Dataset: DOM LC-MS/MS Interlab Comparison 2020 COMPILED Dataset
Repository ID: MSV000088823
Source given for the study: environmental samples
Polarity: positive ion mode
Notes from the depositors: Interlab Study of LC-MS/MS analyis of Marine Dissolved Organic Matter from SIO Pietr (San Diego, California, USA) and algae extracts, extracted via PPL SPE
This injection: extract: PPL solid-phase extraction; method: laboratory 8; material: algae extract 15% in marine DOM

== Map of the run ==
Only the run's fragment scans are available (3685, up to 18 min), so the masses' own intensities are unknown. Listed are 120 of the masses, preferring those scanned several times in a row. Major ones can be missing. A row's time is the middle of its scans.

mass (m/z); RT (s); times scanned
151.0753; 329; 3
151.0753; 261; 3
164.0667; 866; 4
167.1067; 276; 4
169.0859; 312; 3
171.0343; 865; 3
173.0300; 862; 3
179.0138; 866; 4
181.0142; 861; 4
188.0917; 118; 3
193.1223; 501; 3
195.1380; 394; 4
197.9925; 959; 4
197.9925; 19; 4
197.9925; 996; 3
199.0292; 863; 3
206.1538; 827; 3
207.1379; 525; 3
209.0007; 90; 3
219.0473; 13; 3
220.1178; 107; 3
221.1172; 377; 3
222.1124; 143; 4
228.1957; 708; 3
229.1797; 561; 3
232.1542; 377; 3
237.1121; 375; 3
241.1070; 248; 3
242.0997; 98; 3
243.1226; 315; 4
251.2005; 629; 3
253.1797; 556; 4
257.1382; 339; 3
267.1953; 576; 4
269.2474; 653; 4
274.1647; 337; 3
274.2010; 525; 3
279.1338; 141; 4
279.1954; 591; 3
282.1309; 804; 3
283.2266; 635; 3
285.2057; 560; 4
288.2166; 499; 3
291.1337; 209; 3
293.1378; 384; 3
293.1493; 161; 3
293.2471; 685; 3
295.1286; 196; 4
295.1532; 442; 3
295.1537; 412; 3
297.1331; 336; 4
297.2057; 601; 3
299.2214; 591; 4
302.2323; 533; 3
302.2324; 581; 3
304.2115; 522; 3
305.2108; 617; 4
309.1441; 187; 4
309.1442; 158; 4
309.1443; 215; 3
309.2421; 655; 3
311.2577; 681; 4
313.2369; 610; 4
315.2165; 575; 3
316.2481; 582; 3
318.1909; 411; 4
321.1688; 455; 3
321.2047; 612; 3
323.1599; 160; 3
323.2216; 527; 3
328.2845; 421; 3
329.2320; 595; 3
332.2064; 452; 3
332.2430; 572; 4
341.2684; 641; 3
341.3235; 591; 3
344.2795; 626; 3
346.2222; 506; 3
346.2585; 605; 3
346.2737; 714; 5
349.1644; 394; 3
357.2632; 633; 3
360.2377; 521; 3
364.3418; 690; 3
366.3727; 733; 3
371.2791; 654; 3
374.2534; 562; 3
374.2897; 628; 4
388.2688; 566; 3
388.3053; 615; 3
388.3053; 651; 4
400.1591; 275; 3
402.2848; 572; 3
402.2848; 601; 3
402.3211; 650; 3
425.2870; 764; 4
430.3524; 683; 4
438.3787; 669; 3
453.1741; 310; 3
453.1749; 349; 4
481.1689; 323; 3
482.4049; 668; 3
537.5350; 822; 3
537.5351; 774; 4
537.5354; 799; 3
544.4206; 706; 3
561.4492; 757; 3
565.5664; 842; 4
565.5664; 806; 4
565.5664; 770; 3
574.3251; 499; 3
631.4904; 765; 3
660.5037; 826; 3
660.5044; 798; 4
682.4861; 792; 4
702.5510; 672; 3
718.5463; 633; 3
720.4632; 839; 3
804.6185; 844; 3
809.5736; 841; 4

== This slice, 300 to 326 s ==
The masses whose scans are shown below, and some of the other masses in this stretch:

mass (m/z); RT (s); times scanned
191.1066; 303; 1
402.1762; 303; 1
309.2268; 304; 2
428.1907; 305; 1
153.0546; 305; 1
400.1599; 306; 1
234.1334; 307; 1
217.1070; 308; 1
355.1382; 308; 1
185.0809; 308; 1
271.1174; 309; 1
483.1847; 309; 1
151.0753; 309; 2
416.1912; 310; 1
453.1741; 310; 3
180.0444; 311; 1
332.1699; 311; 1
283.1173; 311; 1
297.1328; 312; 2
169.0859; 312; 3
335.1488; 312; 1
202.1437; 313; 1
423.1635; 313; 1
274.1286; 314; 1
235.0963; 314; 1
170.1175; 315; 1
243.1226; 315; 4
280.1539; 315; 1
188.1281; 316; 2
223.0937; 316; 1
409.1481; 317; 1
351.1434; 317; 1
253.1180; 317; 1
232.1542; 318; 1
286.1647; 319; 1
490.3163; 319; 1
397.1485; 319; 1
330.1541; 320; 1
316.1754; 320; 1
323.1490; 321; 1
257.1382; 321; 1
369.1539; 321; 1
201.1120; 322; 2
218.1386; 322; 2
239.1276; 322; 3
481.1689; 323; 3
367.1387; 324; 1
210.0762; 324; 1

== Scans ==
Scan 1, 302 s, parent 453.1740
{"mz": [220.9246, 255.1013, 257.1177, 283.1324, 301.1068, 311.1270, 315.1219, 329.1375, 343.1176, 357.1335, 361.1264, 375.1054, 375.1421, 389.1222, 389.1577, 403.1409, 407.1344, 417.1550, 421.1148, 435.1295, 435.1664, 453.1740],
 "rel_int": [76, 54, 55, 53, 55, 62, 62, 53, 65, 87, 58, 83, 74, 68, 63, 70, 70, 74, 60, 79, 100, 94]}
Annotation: Likely formula C22H28O10 ([M+H]+, ion C22H29O10+). This scan alone may not settle the call.
Fragment ions: 453.1740 C22H29O10+ (precursor); 435.1664 C22H27O9+; 417.1550 C22H25O8+; 407.1344 C20H23O9+; 357.1335 C20H21O6+; 343.1176 C19H19O6+; 301.1068 C17H17O5+; 257.1177 C16H17O3+; 255.1013 C16H15O3+

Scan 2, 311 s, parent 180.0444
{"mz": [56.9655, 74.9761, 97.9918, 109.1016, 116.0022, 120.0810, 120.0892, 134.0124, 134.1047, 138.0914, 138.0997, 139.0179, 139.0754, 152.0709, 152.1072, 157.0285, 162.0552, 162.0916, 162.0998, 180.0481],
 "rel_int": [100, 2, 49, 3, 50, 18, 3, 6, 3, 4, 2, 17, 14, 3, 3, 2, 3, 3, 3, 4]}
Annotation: Probably not a sample metabolite as such: calcium adduct ion, CaC6H10N3O+.

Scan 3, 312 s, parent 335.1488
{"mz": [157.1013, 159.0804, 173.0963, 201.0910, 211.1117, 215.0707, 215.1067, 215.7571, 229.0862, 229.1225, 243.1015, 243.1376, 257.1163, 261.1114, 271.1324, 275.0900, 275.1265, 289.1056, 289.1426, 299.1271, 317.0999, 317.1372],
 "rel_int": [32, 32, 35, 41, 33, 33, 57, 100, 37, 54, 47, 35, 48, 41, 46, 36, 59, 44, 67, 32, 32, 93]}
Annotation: Mass differences fit CH2O2 + H2O to 271.1324, C6H10O5 to 173.0963. By mass alone: 159.0804 C11H11O+, 157.1013 C12H13+. No formula scored well. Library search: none.

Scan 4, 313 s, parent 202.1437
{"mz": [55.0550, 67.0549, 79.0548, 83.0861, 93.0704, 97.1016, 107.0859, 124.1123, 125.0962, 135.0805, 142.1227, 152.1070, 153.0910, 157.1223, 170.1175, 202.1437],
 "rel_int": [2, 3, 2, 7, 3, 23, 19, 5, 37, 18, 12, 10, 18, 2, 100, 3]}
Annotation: Likely formula C10H19NO3 ([M+H]+, ion C10H20NO3+).
Fragment ions: 202.1437 C10H20NO3+ (precursor); 170.1175 C9H16NO2+; 153.0910 C9H13O2+; 152.1070 C9H14NO+; 142.1227 C8H16NO+; 135.0805 C9H11O+; 125.0962 C8H13O+; 124.1123 C8H14N+; 107.0859 C8H11+; 97.1016 C7H13+; 83.0861 C6H11+
Ranked candidates for C10H19NO3 [M+H]+: methyl 9-amino-9-oxononanoate, COC(=O)CCCCCCCC(N)=O, p=42%; 10-amino-10-oxodecanoic acid, NC(=O)CCCCCCCCC(=O)O, p=3%; 8-amino-3,6-dimethyl-8-oxooctanoic acid, CC(CCC(C)CC(=O)O)CC(N)=O, p=3%; other, p=52%

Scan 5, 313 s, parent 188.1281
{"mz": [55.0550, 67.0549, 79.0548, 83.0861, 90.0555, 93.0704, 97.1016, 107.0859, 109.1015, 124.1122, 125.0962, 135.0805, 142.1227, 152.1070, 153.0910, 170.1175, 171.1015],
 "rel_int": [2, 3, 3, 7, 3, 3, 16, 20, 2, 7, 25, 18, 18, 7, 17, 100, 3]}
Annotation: Tentatively 9-amino-9-oxononanoic acid, NC(=O)CCCCCCCC(=O)O (C9H17NO3, [M+H]+).
Fragment ions: 170.1175 C9H16NO2+; 153.0910 C9H13O2+; 152.1070 C9H14NO+; 142.1227 C8H16NO+; 135.0805 C9H11O+; 125.0962 C8H13O+; 124.1122 C8H14N+; 107.0859 C8H11+; 97.1016 C7H13+; 83.0861 C6H11+
Ranked candidates for C9H17NO3 [M+H]+: 9-amino-9-oxononanoic acid, NC(=O)CCCCCCCC(=O)O, p=53%; 8-amino-7-oxononanoic acid, CC(N)C(=O)CCCCCC(=O)O, p=7%; 8-amino-2-methyl-8-oxooctanoic acid, CC(CCCCCC(N)=O)C(=O)O, p=5%; other, p=35%

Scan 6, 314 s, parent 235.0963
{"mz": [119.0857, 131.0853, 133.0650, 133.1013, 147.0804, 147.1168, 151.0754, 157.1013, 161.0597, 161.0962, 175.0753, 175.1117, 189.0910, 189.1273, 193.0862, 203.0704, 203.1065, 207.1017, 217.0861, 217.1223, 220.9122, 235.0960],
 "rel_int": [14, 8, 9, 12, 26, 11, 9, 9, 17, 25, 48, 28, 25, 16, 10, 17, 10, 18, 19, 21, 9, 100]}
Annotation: The ion is C13H15O4+.
Fragment ions: 235.0960 C13H15O4+ (precursor); 217.0861 C13H13O3+; 207.1017 C12H15O3+; 203.0704 C12H11O3+; 193.0862 C11H13O3+; 189.0910 C12H13O2+; 175.0753 C11H11O2+; 161.0962 C11H13O+; 161.0597 C10H9O2+; 157.1013 C12H13+; 151.0754 C9H11O2+; 147.1168 C11H15+; 147.0804 C10H11O+; 133.1013 C10H13+; 133.0650 C9H9O+; 131.0853 C10H11+; 119.0857 C9H11+

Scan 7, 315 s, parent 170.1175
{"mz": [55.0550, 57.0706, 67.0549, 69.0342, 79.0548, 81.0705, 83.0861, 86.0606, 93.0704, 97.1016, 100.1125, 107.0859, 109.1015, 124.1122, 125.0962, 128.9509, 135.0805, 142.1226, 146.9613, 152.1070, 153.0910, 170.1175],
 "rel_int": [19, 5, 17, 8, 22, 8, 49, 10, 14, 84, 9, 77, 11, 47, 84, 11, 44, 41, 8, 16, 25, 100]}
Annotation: Comes out with scan 5, and the two masses fit one molecule, C9H17NO3, as [M+H]+ there and [M+H-H2O]+ here. The ion is then C9H16NO2+.
Fragment ions: 170.1175 C9H16NO2+ (precursor); 153.0910 C9H13O2+; 152.1070 C9H14NO+; 142.1226 C8H16NO+; 135.0805 C9H11O+; 125.0962 C8H13O+; 124.1122 C8H14N+; 109.1015 C8H13+; 107.0859 C8H11+; 100.1125 C6H14N+; 97.1016 C7H13+; 93.0704 C7H9+; 86.0606 C4H8NO+; 83.0861 C6H11+; 81.0705 C6H9+; 79.0548 C6H7+; 69.0342 C4H5O+; 67.0549 C5H7+; 57.0706 C4H9+; 55.0550 C4H7+

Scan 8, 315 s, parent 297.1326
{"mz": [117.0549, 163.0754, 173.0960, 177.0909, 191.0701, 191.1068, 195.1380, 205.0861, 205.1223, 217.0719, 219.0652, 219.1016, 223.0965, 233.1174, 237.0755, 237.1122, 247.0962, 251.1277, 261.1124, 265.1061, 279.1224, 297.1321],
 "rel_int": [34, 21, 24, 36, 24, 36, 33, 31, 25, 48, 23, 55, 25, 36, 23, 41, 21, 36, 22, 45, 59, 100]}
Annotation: Likely formula C15H20O6 ([M+H]+, ion C15H21O6+).
Fragment ions: 297.1321 C15H21O6+ (precursor); 279.1224 C15H19O5+; 261.1124 C15H17O4+; 251.1277 C14H19O4+; 247.0962 C14H15O4+; 237.1122 C13H17O4+; 237.0755 C12H13O5+; 233.1174 C14H17O3+; 223.0965 C12H15O4+; 219.1016 C13H15O3+; 219.0652 C12H11O4+; 217.0719 C9H13O6+; 205.1223 C13H17O2+; 205.0861 C12H13O3+; 195.1380 C12H19O2+; 191.1068 C12H15O2+; 191.0701 C11H11O3+; 177.0909 C11H13O2+; 173.0960 C12H13O+; 163.0754 C10H11O2+; 117.0549 C5H9O3+

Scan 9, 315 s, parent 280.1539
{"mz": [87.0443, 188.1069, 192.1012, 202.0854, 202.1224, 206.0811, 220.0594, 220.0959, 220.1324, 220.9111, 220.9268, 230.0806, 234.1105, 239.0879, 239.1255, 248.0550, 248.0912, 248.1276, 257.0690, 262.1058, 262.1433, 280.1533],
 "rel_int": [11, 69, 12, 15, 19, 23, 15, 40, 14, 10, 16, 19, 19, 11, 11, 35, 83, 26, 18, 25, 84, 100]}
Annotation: The ion is C15H22NO4+.

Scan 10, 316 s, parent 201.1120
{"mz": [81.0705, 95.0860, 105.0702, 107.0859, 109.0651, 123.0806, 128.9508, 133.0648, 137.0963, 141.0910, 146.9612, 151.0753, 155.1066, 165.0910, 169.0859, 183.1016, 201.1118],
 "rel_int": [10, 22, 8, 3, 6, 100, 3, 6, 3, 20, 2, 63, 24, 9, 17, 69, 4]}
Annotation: The ion is C10H17O4+.
Fragment ions: 201.1118 C10H17O4+ (precursor); 183.1016 C10H15O3+; 169.0859 C9H13O3+; 165.0910 C10H13O2+; 155.1066 C9H15O2+; 151.0753 C9H11O2+; 141.0910 C8H13O2+; 133.0648 C9H9O+; 123.0806 C8H11O+; 109.0651 C7H9O+; 105.0702 C8H9+; 95.0860 C7H11+; 81.0705 C6H9+

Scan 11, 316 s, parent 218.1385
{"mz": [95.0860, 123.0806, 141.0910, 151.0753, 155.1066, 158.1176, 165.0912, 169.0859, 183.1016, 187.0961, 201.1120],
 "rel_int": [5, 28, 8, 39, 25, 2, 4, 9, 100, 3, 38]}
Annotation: The ion is C10H20NO4+.
Fragment ions: 201.1120 C10H17O4+; 183.1016 C10H15O3+; 169.0859 C9H13O3+; 165.0912 C10H13O2+; 155.1066 C9H15O2+; 151.0753 C9H11O2+; 141.0910 C8H13O2+; 123.0806 C8H11O+; 95.0860 C7H11+

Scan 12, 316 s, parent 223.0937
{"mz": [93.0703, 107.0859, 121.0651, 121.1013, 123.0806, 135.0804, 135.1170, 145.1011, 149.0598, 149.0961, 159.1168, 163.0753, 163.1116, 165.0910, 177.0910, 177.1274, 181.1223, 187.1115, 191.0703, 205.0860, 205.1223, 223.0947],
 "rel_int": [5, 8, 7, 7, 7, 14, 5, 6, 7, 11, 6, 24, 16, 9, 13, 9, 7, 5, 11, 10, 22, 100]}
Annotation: Best ion formula, uncertain: C10H16NaO4+.
Fragment ions: 223.0947 C10H16NaO4+ (precursor); 165.0910 C10H13O2+; 163.0753 C10H11O2+; 149.0961 C10H13O+; 149.0598 C9H9O2+; 135.0804 C9H11O+; 123.0806 C8H11O+; 121.1013 C9H13+; 121.0651 C8H9O+; 107.0859 C8H11+; 93.0703 C7H9+

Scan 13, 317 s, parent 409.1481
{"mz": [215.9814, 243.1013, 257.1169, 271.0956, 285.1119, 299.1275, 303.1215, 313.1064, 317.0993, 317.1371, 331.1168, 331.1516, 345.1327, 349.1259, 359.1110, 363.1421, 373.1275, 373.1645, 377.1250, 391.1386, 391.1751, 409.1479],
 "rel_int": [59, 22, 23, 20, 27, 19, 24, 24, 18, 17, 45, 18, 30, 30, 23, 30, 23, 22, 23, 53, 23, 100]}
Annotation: Likely formula C20H24O9 ([M+H]+, ion C20H25O9+).

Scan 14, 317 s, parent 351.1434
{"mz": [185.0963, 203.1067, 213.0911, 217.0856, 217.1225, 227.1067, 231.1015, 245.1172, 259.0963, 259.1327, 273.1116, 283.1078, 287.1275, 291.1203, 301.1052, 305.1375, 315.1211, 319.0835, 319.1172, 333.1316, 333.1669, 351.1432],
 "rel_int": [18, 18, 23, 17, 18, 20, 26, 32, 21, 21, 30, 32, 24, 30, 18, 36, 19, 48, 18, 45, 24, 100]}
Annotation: Likely formula C18H22O7 ([M+H]+, ion C18H23O7+).
Fragment ions: 351.1432 C18H23O7+ (precursor); 287.1275 C17H19O4+; 259.1327 C16H19O3+; 259.0963 C15H15O4+; 245.1172 C15H17O3+; 231.1015 C14H15O3+; 227.1067 C15H15O2+; 217.1225 C14H17O2+; 217.0856 C13H13O3+; 213.0911 C14H13O2+; 203.1067 C13H15O2+; 185.0963 C13H13O+

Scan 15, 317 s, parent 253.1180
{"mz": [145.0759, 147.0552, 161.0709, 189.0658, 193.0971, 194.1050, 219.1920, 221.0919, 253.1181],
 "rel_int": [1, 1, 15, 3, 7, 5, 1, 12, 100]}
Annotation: Likely formula C12H16N2O4 ([M+H]+, ion C12H17N2O4+).
Fragment ions: 253.1181 C12H17N2O4+ (precursor); 221.0919 C11H13N2O3+; 194.1050 C10H14N2O2+•; 193.0971 C10H13N2O2+; 189.0658 C10H9N2O2+; 161.0709 C9H9N2O+; 147.0552 C8H7N2O+; 145.0759 C9H9N2+
Ranked candidates for C12H16N2O4 [M+H]+: COC(=O)Nc1cc(C)c(NC(=O)OC)cc1C (in silico), p=11%; methyl 3-[5-(3-methoxy-3-oxopropyl)pyrazin-2-yl]propanoate, COC(=O)CCc1cnc(CCC(=O)OC)cn1, p=7%; COC(=O)CCc1cnc(CCC(=O)OC)nc1, p=3%; other, p=79%

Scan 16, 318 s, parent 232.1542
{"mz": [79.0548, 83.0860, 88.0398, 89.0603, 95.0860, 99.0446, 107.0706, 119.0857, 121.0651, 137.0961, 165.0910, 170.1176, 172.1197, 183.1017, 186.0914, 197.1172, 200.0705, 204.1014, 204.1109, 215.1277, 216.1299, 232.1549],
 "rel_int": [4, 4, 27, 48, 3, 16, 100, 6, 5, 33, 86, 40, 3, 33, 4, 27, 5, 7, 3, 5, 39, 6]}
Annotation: The ion is C11H22NO4+.
Fragment ions: 232.1549 C11H22NO4+ (precursor); 215.1277 C11H19O4+; 197.1172 C11H17O3+; 183.1017 C10H15O3+; 170.1176 C9H16NO2+; 165.0910 C10H13O2+; 137.0961 C9H13O+; 121.0651 C8H9O+; 119.0857 C9H11+; 107.0706 C4H11O3+; 99.0446 C5H7O2+; 89.0603 C4H9O2+

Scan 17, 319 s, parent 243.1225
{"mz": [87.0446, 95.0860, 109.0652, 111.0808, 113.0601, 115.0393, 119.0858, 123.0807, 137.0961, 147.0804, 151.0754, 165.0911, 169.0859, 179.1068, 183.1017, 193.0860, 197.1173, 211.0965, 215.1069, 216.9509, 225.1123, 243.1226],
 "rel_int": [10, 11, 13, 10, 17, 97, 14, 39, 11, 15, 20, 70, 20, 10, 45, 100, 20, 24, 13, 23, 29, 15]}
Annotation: Likely formula C12H18O5 ([M+H]+, ion C12H19O5+).
Fragment ions: 243.1226 C12H19O5+ (precursor); 225.1123 C12H17O4+; 211.0965 C11H15O4+; 197.1173 C11H17O3+; 193.0860 C11H13O3+; 183.1017 C10H15O3+; 179.1068 C11H15O2+; 169.0859 C9H13O3+; 165.0911 C10H13O2+; 151.0754 C9H11O2+; 147.0804 C10H11O+; 137.0961 C9H13O+; 123.0807 C8H11O+; 119.0858 C9H11+; 115.0393 C5H7O3+; 113.0601 C6H9O2+; 111.0808 C7H11O+; 109.0652 C7H9O+; 95.0860 C7H11+; 87.0446 C4H7O2+

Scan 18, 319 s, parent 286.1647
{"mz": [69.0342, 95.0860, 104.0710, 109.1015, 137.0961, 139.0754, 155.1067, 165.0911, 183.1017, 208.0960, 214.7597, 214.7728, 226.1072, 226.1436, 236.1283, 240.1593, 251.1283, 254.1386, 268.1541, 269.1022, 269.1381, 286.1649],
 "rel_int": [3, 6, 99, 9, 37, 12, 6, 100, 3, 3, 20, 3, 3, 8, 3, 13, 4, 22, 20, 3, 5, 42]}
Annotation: The ion is C14H24NO5+.
Fragment ions: 286.1649 C14H24NO5+ (precursor); 269.1381 C14H21O5+; 268.1541 C14H22NO4+; 254.1386 C13H20NO4+; 240.1593 C13H22NO3+; 226.1436 C12H20NO3+; 165.0911 C10H13O2+; 155.1067 C9H15O2+; 139.0754 C8H11O2+; 137.0961 C9H13O+; 109.1015 C8H13+; 104.0710 C4H10NO2+; 95.0860 C7H11+

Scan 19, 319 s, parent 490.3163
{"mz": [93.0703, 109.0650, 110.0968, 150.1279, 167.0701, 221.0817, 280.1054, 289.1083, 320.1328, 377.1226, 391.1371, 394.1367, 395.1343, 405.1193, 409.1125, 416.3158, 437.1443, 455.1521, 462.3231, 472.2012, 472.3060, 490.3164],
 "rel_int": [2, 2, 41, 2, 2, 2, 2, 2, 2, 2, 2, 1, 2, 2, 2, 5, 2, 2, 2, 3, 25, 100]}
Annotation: The ion is C28H44NO6+.
Fragment ions: 490.3164 C28H44NO6+ (precursor); 472.3060 C28H42NO5+; 416.3158 C26H42NO3+; 289.1083 C16H17O5+; 167.0701 C9H11O3+; 150.1279 C10H16N+; 110.0968 C7H12N+; 109.0650 C7H9O+; 93.0703 C7H9+

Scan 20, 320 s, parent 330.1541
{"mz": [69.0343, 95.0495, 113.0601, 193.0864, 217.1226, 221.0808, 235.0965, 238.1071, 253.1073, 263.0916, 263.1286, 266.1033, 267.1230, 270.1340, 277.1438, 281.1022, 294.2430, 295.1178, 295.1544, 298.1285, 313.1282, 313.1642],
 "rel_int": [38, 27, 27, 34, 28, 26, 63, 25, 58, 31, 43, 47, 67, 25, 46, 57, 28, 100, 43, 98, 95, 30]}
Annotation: Best ion formula, uncertain: C15H24NO7+.
Fragment ions: 313.1282 C15H21O7+; 298.1285 C14H20NO6+; 295.1178 C15H19O6+; 281.1022 C14H17O6+; 270.1340 C13H20NO5+; 267.1230 C14H19O5+; 266.1033 C13H16NO5+; 263.0916 C14H15O5+; 253.1073 C13H17O5+; 238.1071 C12H16NO4+; 235.0965 C13H15O4+; 221.0808 C12H13O4+; 217.1226 C14H17O2+; 193.0864 C11H13O3+; 113.0601 C6H9O2+; 95.0495 C6H7O+; 69.0343 C4H5O+

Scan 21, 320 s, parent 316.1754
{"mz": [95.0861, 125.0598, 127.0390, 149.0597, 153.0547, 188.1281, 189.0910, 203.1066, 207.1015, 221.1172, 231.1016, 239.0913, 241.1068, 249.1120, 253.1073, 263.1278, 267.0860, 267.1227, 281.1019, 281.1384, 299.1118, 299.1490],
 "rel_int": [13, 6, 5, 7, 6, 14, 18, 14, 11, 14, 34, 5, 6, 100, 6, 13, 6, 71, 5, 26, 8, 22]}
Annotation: Likely formula C15H22O6 ([M+NH4]+, ion C15H26NO6+).
Fragment ions: 299.1490 C15H23O6+; 281.1384 C15H21O5+; 267.1227 C14H19O5+; 263.1278 C15H19O4+; 253.1073 C13H17O5+; 249.1120 C14H17O4+; 241.1068 C12H17O5+; 239.0913 C12H15O5+; 231.1016 C14H15O3+; 221.1172 C13H17O3+; 207.1015 C12H15O3+; 203.1066 C13H15O2+; 189.0910 C12H13O2+; 188.1281 C9H18NO3+; 153.0547 C8H9O3+; 149.0597 C9H9O2+; 127.0390 C6H7O3+; 125.0598 C7H9O2+; 95.0861 C7H11+

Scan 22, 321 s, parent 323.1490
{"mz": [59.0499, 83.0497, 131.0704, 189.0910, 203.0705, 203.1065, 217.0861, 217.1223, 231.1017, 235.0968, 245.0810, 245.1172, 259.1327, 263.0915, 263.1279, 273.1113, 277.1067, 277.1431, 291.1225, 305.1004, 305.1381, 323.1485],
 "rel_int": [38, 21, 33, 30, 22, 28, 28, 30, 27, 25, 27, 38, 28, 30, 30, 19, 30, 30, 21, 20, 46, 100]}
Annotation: The ion is C17H23O6+.
Fragment ions: 323.1485 C17H23O6+ (precursor); 305.1381 C17H21O5+; 291.1225 C16H19O5+; 277.1431 C16H21O4+; 277.1067 C15H17O5+; 263.1279 C15H19O4+; 263.0915 C14H15O5+; 259.1327 C16H19O3+; 245.1172 C15H17O3+; 245.0810 C14H13O4+; 235.0968 C13H15O4+; 231.1017 C14H15O3+; 217.1223 C14H17O2+; 217.0861 C13H13O3+; 203.1065 C13H15O2+; 203.0705 C12H11O3+; 189.0910 C12H13O2+; 131.0704 C6H11O3+; 83.0497 C5H7O+; 59.0499 C3H7O+

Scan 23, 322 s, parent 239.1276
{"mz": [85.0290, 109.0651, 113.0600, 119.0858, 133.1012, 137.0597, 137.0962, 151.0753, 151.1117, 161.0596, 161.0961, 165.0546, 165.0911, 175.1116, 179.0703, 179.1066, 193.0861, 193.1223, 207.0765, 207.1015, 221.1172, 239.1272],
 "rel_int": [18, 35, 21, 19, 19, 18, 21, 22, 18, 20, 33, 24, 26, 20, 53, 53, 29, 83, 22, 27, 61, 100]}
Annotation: The ion is C13H19O4+.
Fragment ions: 239.1272 C13H19O4+ (precursor); 221.1172 C13H17O3+; 207.1015 C12H15O3+; 193.1223 C12H17O2+; 193.0861 C11H13O3+; 179.1066 C11H15O2+; 179.0703 C10H11O3+; 175.1116 C12H15O+; 165.0911 C10H13O2+; 165.0546 C9H9O3+; 161.0961 C11H13O+; 161.0596 C10H9O2+; 151.1117 C10H15O+; 151.0753 C9H11O2+; 137.0962 C9H13O+; 137.0597 C8H9O2+; 133.1012 C10H13+; 119.0858 C9H11+; 113.0600 C6H9O2+; 109.0651 C7H9O+; 85.0290 C4H5O2+

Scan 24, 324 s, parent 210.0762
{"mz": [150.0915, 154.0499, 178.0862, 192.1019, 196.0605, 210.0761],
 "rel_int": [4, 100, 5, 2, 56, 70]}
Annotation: The ion is C10H12NO4+.
Fragment ions: 210.0761 C10H12NO4+ (precursor); 196.0605 C9H10NO4+; 154.0499 C7H8NO3+

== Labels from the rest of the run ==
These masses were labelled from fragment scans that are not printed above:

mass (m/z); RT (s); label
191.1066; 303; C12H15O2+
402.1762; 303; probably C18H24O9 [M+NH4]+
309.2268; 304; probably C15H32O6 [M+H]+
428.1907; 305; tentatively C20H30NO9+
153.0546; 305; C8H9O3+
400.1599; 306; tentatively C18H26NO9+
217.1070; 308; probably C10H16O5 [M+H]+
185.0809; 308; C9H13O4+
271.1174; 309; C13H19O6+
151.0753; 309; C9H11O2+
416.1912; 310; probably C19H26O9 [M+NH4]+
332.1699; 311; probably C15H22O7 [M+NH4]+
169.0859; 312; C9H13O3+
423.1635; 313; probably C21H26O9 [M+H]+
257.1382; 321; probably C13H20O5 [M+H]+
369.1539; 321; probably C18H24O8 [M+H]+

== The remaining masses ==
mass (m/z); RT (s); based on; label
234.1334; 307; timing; probably [M+NH4]+ of the molecule that gives 217.1070 (C10H16O5)
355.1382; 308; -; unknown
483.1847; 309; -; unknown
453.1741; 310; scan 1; probably C22H28O10 [M+H]+
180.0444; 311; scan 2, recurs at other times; probably a calcium adduct ion (perhaps background, or a peak's tail)
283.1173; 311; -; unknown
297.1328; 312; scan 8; probably C15H20O6 [M+H]+
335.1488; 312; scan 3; unknown
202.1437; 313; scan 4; probably C10H19NO3 [M+H]+
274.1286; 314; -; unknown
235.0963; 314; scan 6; C13H15O4+
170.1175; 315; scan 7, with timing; probably [M+H-H2O]+ of the molecule that gives 188.1281 (tentatively 9-amino-9-oxononanoic acid)
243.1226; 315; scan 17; probably C12H18O5 [M+H]+
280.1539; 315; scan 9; probably C15H22NO4+
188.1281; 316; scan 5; tentatively 9-amino-9-oxononanoic acid, C9H17NO3 [M+H]+
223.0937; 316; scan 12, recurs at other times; tentatively C10H16NaO4+ (perhaps background, or a peak's tail)
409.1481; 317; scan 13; probably C20H24O9 [M+H]+
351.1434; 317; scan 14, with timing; probably [M+H-H2O]+ of the molecule that gives 369.1539 (C18H24O8)
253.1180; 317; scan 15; probably C12H16N2O4 [M+H]+
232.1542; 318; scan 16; C11H22NO4+
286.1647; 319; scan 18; C14H24NO5+
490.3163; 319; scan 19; C28H44NO6+
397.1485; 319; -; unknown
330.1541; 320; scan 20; tentatively C15H24NO7+
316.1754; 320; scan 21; probably C15H22O6 [M+NH4]+
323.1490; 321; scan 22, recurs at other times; C17H23O6+ (perhaps background, or a peak's tail)
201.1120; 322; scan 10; C10H17O4+
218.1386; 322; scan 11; C10H20NO4+
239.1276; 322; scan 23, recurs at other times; C13H19O4+ (perhaps background, or a peak's tail)
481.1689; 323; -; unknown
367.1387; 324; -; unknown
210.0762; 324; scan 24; C10H12NO4+

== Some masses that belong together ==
- At 308 s, 2 masses probably come from one molecule, C10H16O5: 217.1070 [M+H]+ and 234.1334 [M+NH4]+.
- At 316 s, 2 masses probably come from one molecule, tentatively 9-amino-9-oxononanoic acid (C9H17NO3): 188.1281 [M+H]+ and 170.1175 [M+H-H2O]+.
- At 321 s, 2 masses probably come from one molecule, C18H24O8: 369.1539 [M+H]+ and 351.1434 [M+H-H2O]+.